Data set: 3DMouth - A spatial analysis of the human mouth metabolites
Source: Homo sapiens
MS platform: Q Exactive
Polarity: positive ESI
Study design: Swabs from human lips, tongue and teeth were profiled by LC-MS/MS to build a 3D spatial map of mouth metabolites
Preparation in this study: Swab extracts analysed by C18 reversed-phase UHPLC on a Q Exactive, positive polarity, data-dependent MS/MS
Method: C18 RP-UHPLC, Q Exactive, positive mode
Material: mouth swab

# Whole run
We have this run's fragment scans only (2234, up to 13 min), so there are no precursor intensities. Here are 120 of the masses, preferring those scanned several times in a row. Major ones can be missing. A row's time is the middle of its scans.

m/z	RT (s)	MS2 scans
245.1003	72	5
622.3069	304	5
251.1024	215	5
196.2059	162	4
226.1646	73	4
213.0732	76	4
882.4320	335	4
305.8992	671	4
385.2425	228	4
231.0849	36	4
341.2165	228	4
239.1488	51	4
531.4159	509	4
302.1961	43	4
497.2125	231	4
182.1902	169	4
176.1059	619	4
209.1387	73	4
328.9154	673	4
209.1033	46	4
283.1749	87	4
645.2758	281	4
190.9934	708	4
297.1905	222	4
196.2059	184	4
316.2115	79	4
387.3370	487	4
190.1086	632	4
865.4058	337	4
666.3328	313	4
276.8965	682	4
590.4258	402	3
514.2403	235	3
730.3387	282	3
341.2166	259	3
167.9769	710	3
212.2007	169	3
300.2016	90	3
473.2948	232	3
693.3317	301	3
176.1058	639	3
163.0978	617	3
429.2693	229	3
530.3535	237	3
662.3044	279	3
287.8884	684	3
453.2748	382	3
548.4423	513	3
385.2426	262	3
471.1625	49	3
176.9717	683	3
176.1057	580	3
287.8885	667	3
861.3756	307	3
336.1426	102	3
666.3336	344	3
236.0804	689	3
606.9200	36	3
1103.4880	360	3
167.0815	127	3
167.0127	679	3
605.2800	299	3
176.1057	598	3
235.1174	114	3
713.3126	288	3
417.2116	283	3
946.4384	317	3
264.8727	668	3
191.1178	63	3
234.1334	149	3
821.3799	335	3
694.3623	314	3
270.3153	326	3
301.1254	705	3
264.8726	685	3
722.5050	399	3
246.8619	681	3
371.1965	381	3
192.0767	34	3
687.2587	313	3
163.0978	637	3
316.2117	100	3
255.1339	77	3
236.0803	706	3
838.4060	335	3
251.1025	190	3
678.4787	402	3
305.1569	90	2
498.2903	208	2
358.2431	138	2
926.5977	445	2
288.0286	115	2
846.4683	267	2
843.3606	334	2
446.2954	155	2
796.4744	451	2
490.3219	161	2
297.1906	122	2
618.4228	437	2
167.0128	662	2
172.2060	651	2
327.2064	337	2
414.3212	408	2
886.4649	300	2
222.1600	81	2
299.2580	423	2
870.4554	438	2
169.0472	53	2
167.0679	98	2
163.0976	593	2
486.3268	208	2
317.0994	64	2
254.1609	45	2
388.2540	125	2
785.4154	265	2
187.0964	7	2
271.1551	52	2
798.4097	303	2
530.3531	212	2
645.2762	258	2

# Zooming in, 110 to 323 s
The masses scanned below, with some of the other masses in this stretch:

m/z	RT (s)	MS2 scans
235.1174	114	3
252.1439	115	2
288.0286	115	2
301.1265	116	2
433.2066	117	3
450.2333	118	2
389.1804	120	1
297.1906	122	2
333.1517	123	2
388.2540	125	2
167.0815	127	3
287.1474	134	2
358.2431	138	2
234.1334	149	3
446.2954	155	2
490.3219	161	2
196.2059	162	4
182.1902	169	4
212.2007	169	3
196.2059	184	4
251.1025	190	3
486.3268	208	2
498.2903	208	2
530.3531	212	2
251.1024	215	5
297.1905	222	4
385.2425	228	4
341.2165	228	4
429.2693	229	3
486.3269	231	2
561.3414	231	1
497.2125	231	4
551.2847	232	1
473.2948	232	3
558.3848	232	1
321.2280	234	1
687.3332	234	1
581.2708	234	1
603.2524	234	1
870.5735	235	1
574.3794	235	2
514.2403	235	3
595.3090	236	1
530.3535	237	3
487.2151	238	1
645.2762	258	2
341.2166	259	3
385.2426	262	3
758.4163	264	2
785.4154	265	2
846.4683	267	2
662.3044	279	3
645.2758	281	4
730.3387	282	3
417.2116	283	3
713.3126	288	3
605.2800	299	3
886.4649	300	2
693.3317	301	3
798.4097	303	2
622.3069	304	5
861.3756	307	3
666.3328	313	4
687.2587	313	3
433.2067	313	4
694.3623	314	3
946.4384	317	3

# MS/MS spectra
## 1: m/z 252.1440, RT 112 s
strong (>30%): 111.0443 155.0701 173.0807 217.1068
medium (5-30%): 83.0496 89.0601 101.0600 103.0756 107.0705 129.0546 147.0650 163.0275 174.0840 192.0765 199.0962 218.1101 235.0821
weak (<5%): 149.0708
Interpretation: [M+NH4]+ of C10H18O6; a weak lead is 6-[2-(2-hydroxyethoxy)ethoxy]-6-oxohexanoic acid, O=C(O)CCCCC(=O)OCCOCCO or something close to it. (p = 0.52).
Fragment ions:
  217.1068: C10H17O5+
  199.0962: C10H15O4+
  147.0650: C6H11O4+
  129.0546: C6H9O3+
  111.0443: C6H7O2+
  107.0705: C4H11O3+
  103.0756: C5H11O2+
  101.0600: C5H9O2+
  89.0601: C4H9O2+
  83.0496: C5H7O+
Possible structures for C10H18O6 [M+NH4]+ (probability):
  0.41 6-[2-(2-hydroxyethoxy)ethoxy]-6-oxohexanoic acid, O=C(O)CCCCC(=O)OCCOCCO
  0.22 bis(2-hydroxyethyl) hexanedioate, O=C(CCCCC(=O)OCCO)OCCO
  0.04 bis(2-hydroxyethyl) 3-methylpentanedioate, CC(CC(=O)OCCO)CC(=O)OCCO
  0.33 none of these

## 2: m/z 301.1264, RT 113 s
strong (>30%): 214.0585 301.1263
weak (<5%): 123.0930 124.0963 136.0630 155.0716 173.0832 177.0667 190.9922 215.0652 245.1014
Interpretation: C13H18N4NaO3+; most likely C13H18N4O3 as [M+Na]+. No structure assigned. Another ion of the same compound would help confirm this. (p = 0.78).
Fragment ions:
  301.1263: C13H18N4NaO3+ (precursor)
  214.0585: C9H9N3NaO2+

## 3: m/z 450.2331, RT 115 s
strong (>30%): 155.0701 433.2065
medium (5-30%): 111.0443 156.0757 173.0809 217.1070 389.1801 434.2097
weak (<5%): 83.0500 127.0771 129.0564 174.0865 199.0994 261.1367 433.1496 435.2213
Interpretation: Likely 1,4,7,14,17,20-hexaoxacyclohexacosane-8,13,21,26-tetrone, O=C1CCCCC(=O)OCCOCCOC(=O)CCCCC(=O)OCCOCCO1 (C20H32O10, [M+NH4]+). (p = 0.74). Likely class: Carboxylic acids and derivatives.
Fragment ions:
  433.2065: C20H33O10+
  389.1801: C18H29O9+
  217.1070: C10H17O5+
  111.0443: C6H7O2+
  83.0500: C5H7O+
Possible structures for C20H32O10 [M+NH4]+ (probability):
  0.74 1,4,7,14,17,20-hexaoxacyclohexacosane-8,13,21,26-tetrone, O=C1CCCCC(=O)OCCOCCOC(=O)CCCCC(=O)OCCOCCO1
  0.26 none of these

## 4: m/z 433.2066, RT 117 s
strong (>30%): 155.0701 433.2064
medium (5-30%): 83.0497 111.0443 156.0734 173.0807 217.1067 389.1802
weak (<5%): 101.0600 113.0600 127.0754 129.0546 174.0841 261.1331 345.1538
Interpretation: Tentatively 1,4,7,14,17,20-hexaoxacyclohexacosane-8,13,21,26-tetrone, O=C1CCCCC(=O)OCCOCCOC(=O)CCCCC(=O)OCCOCCO1 (C20H32O10, [M+H]+). (p = 0.67).
Fragment ions:
  433.2064: C20H33O10+ (precursor)
  389.1802: C18H29O9+
  217.1067: C10H17O5+
  129.0546: C6H9O3+
  127.0754: C7H11O2+
  111.0443: C6H7O2+
  83.0497: C5H7O+
Possible structures for C20H32O10 [M+H]+ (probability):
  0.67 1,4,7,14,17,20-hexaoxacyclohexacosane-8,13,21,26-tetrone, O=C1CCCCC(=O)OCCOCCOC(=O)CCCCC(=O)OCCOCCO1
  0.33 none of these

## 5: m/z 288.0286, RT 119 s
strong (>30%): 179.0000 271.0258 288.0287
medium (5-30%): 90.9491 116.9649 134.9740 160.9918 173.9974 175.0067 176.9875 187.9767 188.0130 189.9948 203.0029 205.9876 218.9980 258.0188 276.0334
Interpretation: Reads as iron adduct ion (FeC10H16O6+). (p = 0.79)

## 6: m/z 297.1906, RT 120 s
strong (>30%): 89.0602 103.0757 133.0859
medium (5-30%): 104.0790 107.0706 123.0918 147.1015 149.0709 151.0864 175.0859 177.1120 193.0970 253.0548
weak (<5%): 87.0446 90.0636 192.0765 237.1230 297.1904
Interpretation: [M+H]+ of C13H28O7; a weak lead is hexaethylene glycol monomethyl ether, COCCOCCOCCOCCOCCOCCO or something close to it. (p = 0.52). Likely class: Organooxygen compounds.
Fragment ions:
  297.1904: C13H29O7+ (precursor)
  177.1120: C8H17O4+
  147.1015: C7H15O3+
  107.0706: C4H11O3+
  103.0757: C5H11O2+
  89.0602: C4H9O2+
  87.0446: C4H7O2+
Possible structures for C13H28O7 [M+H]+ (probability):
  0.45 hexaethylene glycol monomethyl ether, COCCOCCOCCOCCOCCOCCO
  0.55 none of these

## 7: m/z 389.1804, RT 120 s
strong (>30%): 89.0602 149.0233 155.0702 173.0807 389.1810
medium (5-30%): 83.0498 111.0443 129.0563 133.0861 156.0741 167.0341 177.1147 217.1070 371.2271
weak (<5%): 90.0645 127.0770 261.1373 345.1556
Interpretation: Tentatively 1,4,7,14,17-pentaoxacyclotricosane-8,13,18,23-tetrone, O=C1CCCCC(=O)OCCOC(=O)CCCCC(=O)OCCOCCO1 (C18H28O9, [M+H]+). A better scan would help confirm this. (p = 0.59).
Fragment ions:
  389.1810: C18H29O9+ (precursor)
  345.1556: C16H25O8+
  217.1070: C10H17O5+
  167.0341: C8H7O4+
  149.0233: C8H5O3+
  111.0443: C6H7O2+
  89.0602: C4H9O2+
  83.0498: C5H7O+
Possible structures for C18H28O9 [M+H]+ (probability):
  0.59 1,4,7,14,17-pentaoxacyclotricosane-8,13,18,23-tetrone, O=C1CCCCC(=O)OCCOC(=O)CCCCC(=O)OCCOCCO1
  0.41 none of these

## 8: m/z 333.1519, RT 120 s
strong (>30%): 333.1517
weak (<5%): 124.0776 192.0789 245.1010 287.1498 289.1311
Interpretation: Ion formula probably C13H26NaO8+. A better scan would help confirm this.

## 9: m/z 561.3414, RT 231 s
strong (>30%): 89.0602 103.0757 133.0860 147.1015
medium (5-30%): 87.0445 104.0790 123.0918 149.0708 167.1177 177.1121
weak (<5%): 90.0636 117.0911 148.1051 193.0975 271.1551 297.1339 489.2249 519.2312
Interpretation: By mass alone: 123.0918 C7H11N2+, 89.0602 C4H9O2+, 87.0445 C4H7O2+. Often a marker: 89.0602 (polyethylene glycol unit); isomers are possible. Formula: undetermined. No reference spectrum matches.

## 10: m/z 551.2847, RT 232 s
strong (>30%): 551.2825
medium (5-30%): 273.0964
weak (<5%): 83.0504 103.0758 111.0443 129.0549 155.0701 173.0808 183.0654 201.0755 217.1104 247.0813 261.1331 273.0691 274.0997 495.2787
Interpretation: Ion formula probably C24H48KO11+. Another ion of the same compound would help confirm this. (p = 0.70).
Fragment ions:
  551.2825: C24H48KO11+ (precursor)
  273.0964: C12H17O7+
  261.1331: C12H21O6+
  247.0813: C10H15O7+
  201.0755: C9H13O5+
  183.0654: C9H11O4+
  129.0549: C6H9O3+
  111.0443: C6H7O2+
  103.0758: C5H11O2+
  83.0504: C5H7O+

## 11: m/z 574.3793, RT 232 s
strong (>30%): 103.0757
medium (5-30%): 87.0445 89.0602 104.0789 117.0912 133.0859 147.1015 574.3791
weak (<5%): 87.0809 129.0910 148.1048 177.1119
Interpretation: Tentatively C=CCOCCOCCOCCOCCOCCOCCOCCOCCOCCOCCOCCOC (C26H52O12, [M+NH4]+). (p = 0.50). Likely class: Organooxygen compounds.
Fragment ions:
  574.3791: C26H56NO12+ (precursor)
  147.1015: C7H15O3+
  117.0912: C6H13O2+
  103.0757: C5H11O2+
  89.0602: C4H9O2+
  87.0445: C4H7O2+
Possible structures for C26H52O12 [M+NH4]+ (probability):
  0.50 C=CCOCCOCCOCCOCCOCCOCCOCCOCCOCCOCCOCCOC
  0.06 COCCOCCOCCOCCOCCOCCOCCOCCOCCOCCOC1CCCCO1
  0.05 COCCOCCOCCOCCOCCOCCOCCOCCOCCOCCC(=O)OC(C)(C)C
  0.39 none of these

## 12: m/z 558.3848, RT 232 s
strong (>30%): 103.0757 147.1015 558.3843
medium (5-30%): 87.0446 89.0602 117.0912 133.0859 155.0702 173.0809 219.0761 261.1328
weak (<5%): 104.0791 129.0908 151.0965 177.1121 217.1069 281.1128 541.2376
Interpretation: C26H56NO11+; most likely C26H52O11 as [M+NH4]+. No structure assigned. (p = 0.85).
Fragment ions:
  558.3843: C26H56NO11+ (precursor)
  261.1328: C12H21O6+
  217.1069: C10H17O5+
  147.1015: C7H15O3+
  117.0912: C6H13O2+
  103.0757: C5H11O2+
  89.0602: C4H9O2+
  87.0446: C4H7O2+
Possible structures (probability):
  0.08 COCCOCCOCCOCCOCCOCCOCCOCCOCCCCC(=O)OC(C)(C)C as [M+NH4]+ (in silico)
  0.07 CCCNCCOCCOCCOCCOCCOCCOCCOCCOCCOCCOCCOC as [M+H]+
  0.03 COCCOCCOCCOCCOCCOCCOCCOCCOC(C)C(=O)OC(C)CC(C)C as [M+NH4]+
  0.82 none of these

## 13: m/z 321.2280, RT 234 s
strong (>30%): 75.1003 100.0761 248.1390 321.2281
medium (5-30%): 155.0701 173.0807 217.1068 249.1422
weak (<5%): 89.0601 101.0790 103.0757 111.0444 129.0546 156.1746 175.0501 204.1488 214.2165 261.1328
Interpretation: [M+H]+ of C17H28N4O2; a weak lead is CCN(CC)C(=O)Nc1ccc(C)c(NC(=O)N(CC)CC)c1 or something close to it. (p = 0.51).
Fragment ions:
  321.2281: C17H29N4O2+ (precursor)
  248.1390: C13H18N3O2+
  111.0444: C6H7O2+
  103.0757: C5H11O2+
  100.0761: C5H10NO+
Possible structures for C17H28N4O2 [M+H]+ (probability):
  0.31 CCN(CC)C(=O)Nc1ccc(C)c(NC(=O)N(CC)CC)c1
  0.04 CCN(CC)C(=O)Nc1cccc(NC(=O)N(CC)CC)c1C
  0.65 none of these

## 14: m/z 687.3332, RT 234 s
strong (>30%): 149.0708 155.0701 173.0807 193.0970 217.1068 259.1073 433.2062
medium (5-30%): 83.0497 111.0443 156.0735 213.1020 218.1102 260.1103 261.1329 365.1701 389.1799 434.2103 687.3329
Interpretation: Ion formula probably C32H51N2O14+. (p = 0.85).
Fragment ions:
  687.3329: C32H51N2O14+ (precursor)
  365.1701: C18H25N2O6+
  261.1329: C12H21O6+
  259.1073: C14H15N2O3+
  217.1068: C10H17O5+
  213.1020: C13H13N2O+
  193.0970: C10H13N2O2+
  149.0708: C8H9N2O+
  111.0443: C6H7O2+
  83.0497: C5H7O+

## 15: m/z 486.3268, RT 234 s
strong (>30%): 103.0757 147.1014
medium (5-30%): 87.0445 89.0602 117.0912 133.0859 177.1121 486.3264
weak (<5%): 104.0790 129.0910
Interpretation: Tentatively C=CCOCCOCCOCCOCCOCCOCCOCCOCCOCCOC (C22H44O10, [M+NH4]+). (p = 0.60). Likely class: Organooxygen compounds.
Fragment ions:
  486.3264: C22H48NO10+ (precursor)
  177.1121: C8H17O4+
  147.1014: C7H15O3+
  117.0912: C6H13O2+
  103.0757: C5H11O2+
  89.0602: C4H9O2+
  87.0445: C4H7O2+
Possible structures for C22H44O10 [M+NH4]+ (probability):
  0.60 C=CCOCCOCCOCCOCCOCCOCCOCCOCCOCCOC
  0.40 none of these

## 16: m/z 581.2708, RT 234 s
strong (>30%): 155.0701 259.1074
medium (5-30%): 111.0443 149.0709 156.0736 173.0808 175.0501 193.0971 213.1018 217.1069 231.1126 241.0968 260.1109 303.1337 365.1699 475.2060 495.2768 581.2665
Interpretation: Formula: undetermined. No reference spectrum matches.

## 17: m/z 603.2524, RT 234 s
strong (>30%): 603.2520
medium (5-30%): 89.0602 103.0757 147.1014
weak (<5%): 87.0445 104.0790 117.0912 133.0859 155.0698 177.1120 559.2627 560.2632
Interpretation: By mass alone: 89.0602 C4H9O2+, 87.0445 C4H7O2+. Often a marker: 89.0602 (polyethylene glycol unit); isomers are possible. Tentative formulas, best first: C24H43O17+ 0.24. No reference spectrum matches.

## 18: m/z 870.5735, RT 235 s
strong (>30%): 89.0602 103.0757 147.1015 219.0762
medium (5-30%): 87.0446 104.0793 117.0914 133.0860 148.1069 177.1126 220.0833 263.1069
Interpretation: By mass alone: 89.0602 C4H9O2+, 87.0446 C4H7O2+. Often a marker: 89.0602 (polyethylene glycol unit); isomers are possible. Formula: undetermined. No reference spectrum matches.

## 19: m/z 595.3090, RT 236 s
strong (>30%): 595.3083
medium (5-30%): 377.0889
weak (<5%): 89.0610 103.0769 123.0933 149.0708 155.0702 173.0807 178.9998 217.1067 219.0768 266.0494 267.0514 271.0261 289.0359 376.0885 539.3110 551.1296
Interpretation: Elutes with scan 11, and the two masses fit one molecule, C26H52O12, as [M+NH4]+ there and [M+K]+ here. So this ion is probably C26H52KO12+.

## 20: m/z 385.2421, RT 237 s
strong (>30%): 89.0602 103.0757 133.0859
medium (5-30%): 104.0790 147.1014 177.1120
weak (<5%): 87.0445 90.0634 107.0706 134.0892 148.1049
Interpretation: Tentatively COCCOCCOCCOCCOCCOCCOCCOCCO (C17H36O9, [M+H]+). (p = 0.53).
Fragment ions:
  177.1120: C8H17O4+
  147.1014: C7H15O3+
  103.0757: C5H11O2+
  89.0602: C4H9O2+
  87.0445: C4H7O2+
Possible structures for C17H36O9 [M+H]+ (probability):
  0.53 COCCOCCOCCOCCOCCOCCOCCOCCO
  0.47 none of these

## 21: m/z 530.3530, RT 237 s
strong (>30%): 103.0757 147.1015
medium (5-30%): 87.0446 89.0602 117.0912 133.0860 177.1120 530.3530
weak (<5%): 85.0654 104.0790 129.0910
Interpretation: Tentatively C=CCOCCOCCOCCOCCOCCOCCOCCOCCOCCOCCOC (C24H48O11, [M+NH4]+). (p = 0.55). Likely class: Organooxygen compounds.
Fragment ions:
  530.3530: C24H52NO11+ (precursor)
  177.1120: C8H17O4+
  147.1015: C7H15O3+
  117.0912: C6H13O2+
  103.0757: C5H11O2+
  89.0602: C4H9O2+
  87.0446: C4H7O2+
Possible structures for C24H48O11 [M+NH4]+ (probability):
  0.55 C=CCOCCOCCOCCOCCOCCOCCOCCOCCOCCOCCOC
  0.03 C=COCCCOCCOCCOCCOCCOCCOCCOCCOCCOCCOC
  0.42 none of these

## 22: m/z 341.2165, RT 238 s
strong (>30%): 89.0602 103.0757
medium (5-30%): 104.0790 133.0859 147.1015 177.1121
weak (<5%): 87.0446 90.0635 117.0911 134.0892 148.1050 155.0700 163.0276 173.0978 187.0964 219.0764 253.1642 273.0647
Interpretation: [M+H]+ of C15H32O8; a weak lead is COCCOCCOCCOCCOCCOCCOCCO or something close to it. (p = 0.52). Likely class: Organooxygen compounds.
Fragment ions:
  177.1121: C8H17O4+
  147.1015: C7H15O3+
  103.0757: C5H11O2+
  89.0602: C4H9O2+
  87.0446: C4H7O2+
Possible structures for C15H32O8 [M+H]+ (probability):
  0.49 COCCOCCOCCOCCOCCOCCOCCO
  0.51 none of these

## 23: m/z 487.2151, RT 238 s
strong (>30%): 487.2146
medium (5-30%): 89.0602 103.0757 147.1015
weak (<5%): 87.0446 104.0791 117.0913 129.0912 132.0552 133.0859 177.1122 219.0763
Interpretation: C21H36NaO11+; most likely C21H36O11 as [M+Na]+. No structure assigned. Another ion of the same compound would help confirm this. (p = 0.88).
Fragment ions:
  487.2146: C21H36NaO11+ (precursor)
  177.1122: C8H17O4+
  147.1015: C7H15O3+
  117.0913: C6H13O2+
  103.0757: C5H11O2+
  89.0602: C4H9O2+
  87.0446: C4H7O2+

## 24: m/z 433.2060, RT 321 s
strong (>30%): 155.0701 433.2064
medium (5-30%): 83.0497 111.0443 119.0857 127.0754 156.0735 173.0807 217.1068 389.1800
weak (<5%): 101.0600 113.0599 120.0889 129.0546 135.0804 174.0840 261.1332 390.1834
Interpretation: Tentatively 1,4,7,14,17,20-hexaoxacyclohexacosane-8,13,21,26-tetrone, O=C1CCCCC(=O)OCCOCCOC(=O)CCCCC(=O)OCCOCCO1 (C20H32O10, [M+H]+). (p = 0.67). Likely class: Carboxylic acids and derivatives.
Fragment ions:
  433.2064: C20H33O10+ (precursor)
  389.1800: C18H29O9+
  217.1068: C10H17O5+
  127.0754: C7H11O2+
  119.0857: C9H11+
  111.0443: C6H7O2+
  83.0497: C5H7O+
Possible structures for C20H32O10 [M+H]+ (probability):
  0.67 1,4,7,14,17,20-hexaoxacyclohexacosane-8,13,21,26-tetrone, O=C1CCCCC(=O)OCCOCCOC(=O)CCCCC(=O)OCCOCCO1
  0.33 none of these

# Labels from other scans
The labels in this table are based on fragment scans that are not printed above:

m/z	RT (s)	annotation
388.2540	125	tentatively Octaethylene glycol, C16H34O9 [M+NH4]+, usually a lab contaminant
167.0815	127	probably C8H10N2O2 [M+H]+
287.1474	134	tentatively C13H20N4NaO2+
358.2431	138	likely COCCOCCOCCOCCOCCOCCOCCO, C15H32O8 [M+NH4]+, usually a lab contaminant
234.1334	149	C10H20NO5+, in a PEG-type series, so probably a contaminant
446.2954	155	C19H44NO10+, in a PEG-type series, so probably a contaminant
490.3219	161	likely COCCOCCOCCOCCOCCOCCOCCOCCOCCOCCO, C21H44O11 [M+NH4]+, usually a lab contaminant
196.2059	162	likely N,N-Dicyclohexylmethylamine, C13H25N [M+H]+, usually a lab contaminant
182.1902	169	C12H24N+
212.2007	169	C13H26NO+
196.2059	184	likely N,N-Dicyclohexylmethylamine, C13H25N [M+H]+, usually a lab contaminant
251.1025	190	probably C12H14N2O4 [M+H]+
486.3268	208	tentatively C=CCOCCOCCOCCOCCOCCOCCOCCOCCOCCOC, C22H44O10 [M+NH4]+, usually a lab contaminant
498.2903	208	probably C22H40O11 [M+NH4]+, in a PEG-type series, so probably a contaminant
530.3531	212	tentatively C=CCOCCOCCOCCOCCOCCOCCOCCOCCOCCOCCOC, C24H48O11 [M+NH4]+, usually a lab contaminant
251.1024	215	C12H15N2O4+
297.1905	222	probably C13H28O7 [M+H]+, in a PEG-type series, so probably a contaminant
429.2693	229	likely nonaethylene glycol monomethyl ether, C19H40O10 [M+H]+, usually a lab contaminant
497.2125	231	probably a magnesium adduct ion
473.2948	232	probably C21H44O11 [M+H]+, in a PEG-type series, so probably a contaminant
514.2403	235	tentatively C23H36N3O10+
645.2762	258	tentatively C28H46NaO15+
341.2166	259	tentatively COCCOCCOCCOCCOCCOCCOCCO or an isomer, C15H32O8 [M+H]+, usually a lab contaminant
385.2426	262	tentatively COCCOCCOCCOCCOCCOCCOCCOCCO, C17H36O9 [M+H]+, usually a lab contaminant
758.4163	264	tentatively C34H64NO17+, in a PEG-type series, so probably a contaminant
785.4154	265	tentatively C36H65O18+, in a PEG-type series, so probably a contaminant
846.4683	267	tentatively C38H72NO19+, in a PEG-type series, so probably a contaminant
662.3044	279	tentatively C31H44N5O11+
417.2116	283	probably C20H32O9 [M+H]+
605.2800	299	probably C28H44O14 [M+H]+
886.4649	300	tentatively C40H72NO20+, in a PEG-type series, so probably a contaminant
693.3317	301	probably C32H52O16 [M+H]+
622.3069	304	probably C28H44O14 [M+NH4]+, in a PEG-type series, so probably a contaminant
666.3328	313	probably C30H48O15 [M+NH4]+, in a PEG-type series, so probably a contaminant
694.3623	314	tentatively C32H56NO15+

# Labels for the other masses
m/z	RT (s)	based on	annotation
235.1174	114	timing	probably [M+H]+ of the molecule that gives 252.1439 (C10H18O6), usually a lab contaminant
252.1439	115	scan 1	tentatively 6-[2-(2-hydroxyethoxy)ethoxy]-6-oxohexanoic acid or an isomer, C10H18O6 [M+NH4]+, usually a lab contaminant
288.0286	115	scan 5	probably an iron adduct ion
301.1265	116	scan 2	probably C13H18N4O3 [M+Na]+
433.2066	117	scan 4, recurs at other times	tentatively 1,4,7,14,17,20-hexaoxacyclohexacosane-8,13,21,26-tetrone, C20H32O10 [M+H]+, usually a lab contaminant (perhaps background, or a peak's tail)
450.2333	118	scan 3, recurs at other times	likely 1,4,7,14,17,20-hexaoxacyclohexacosane-8,13,21,26-tetrone, C20H32O10 [M+NH4]+, usually a lab contaminant (perhaps background, or a peak's tail)
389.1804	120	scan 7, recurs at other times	tentatively 1,4,7,14,17-pentaoxacyclotricosane-8,13,18,23-tetrone, C18H28O9 [M+H]+, usually a lab contaminant (perhaps background, or a peak's tail)
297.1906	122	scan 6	tentatively hexaethylene glycol monomethyl ether or an isomer, C13H28O7 [M+H]+, usually a lab contaminant
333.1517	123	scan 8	tentatively C13H26NaO8+
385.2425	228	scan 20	tentatively COCCOCCOCCOCCOCCOCCOCCOCCO, C17H36O9 [M+H]+, usually a lab contaminant
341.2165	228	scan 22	tentatively COCCOCCOCCOCCOCCOCCOCCO or an isomer, C15H32O8 [M+H]+, usually a lab contaminant
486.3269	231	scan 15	tentatively C=CCOCCOCCOCCOCCOCCOCCOCCOCCOCCOC, C22H44O10 [M+NH4]+, usually a lab contaminant
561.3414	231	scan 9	not assigned
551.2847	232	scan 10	tentatively C24H48KO11+
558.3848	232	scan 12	probably C26H52O11 [M+NH4]+, in a PEG-type series, so probably a contaminant
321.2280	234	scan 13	tentatively CCN(CC)C(=O)Nc1ccc(C)c(NC(=O)N(CC)CC)c1 or an isomer, C17H28N4O2 [M+H]+
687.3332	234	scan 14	tentatively C32H51N2O14+
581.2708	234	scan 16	not assigned
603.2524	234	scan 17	not assigned
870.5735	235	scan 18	not assigned
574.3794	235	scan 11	tentatively C=CCOCCOCCOCCOCCOCCOCCOCCOCCOCCOCCOCCOC, C26H52O12 [M+NH4]+, usually a lab contaminant
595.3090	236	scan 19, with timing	probably [M+K]+ of the molecule that gives 574.3794 (tentatively C=CCOCCOCCOCCOCCOCCOCCOCCOCCOCCOCCOCCOC), usually a lab contaminant
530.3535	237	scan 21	tentatively C=CCOCCOCCOCCOCCOCCOCCOCCOCCOCCOCCOC, C24H48O11 [M+NH4]+, usually a lab contaminant
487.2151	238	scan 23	probably C21H36O11 [M+Na]+
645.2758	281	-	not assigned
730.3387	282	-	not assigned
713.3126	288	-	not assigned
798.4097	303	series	probably an ethoxylated polymer, in a series with steps of C2H4O
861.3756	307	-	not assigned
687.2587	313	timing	probably [M+K]+ of the molecule that gives 666.3328 (C30H48O15), in a PEG-type series, so probably a contaminant
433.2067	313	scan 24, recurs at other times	tentatively 1,4,7,14,17,20-hexaoxacyclohexacosane-8,13,21,26-tetrone, C20H32O10 [M+H]+, usually a lab contaminant (perhaps background, or a peak's tail)
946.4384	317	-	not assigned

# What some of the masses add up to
- At 115 s, 2 masses probably come from one molecule, tentatively 6-[2-(2-hydroxyethoxy)ethoxy]-6-oxohexanoic acid or an isomer (C10H18O6), usually a lab contaminant: 252.1439 [M+NH4]+ and 235.1174 [M+H]+.
- At 235 s, 2 masses probably come from one molecule, tentatively C=CCOCCOCCOCCOCCOCCOCCOCCOCCOCCOCCOCCOC (C26H52O12), usually a lab contaminant: 574.3794 [M+NH4]+ and 595.3090 [M+K]+.
- At 313 s, 2 masses probably come from one molecule, C30H48O15, in a PEG-type series, so probably a contaminant: 666.3328 [M+NH4]+ and 687.2587 [M+K]+.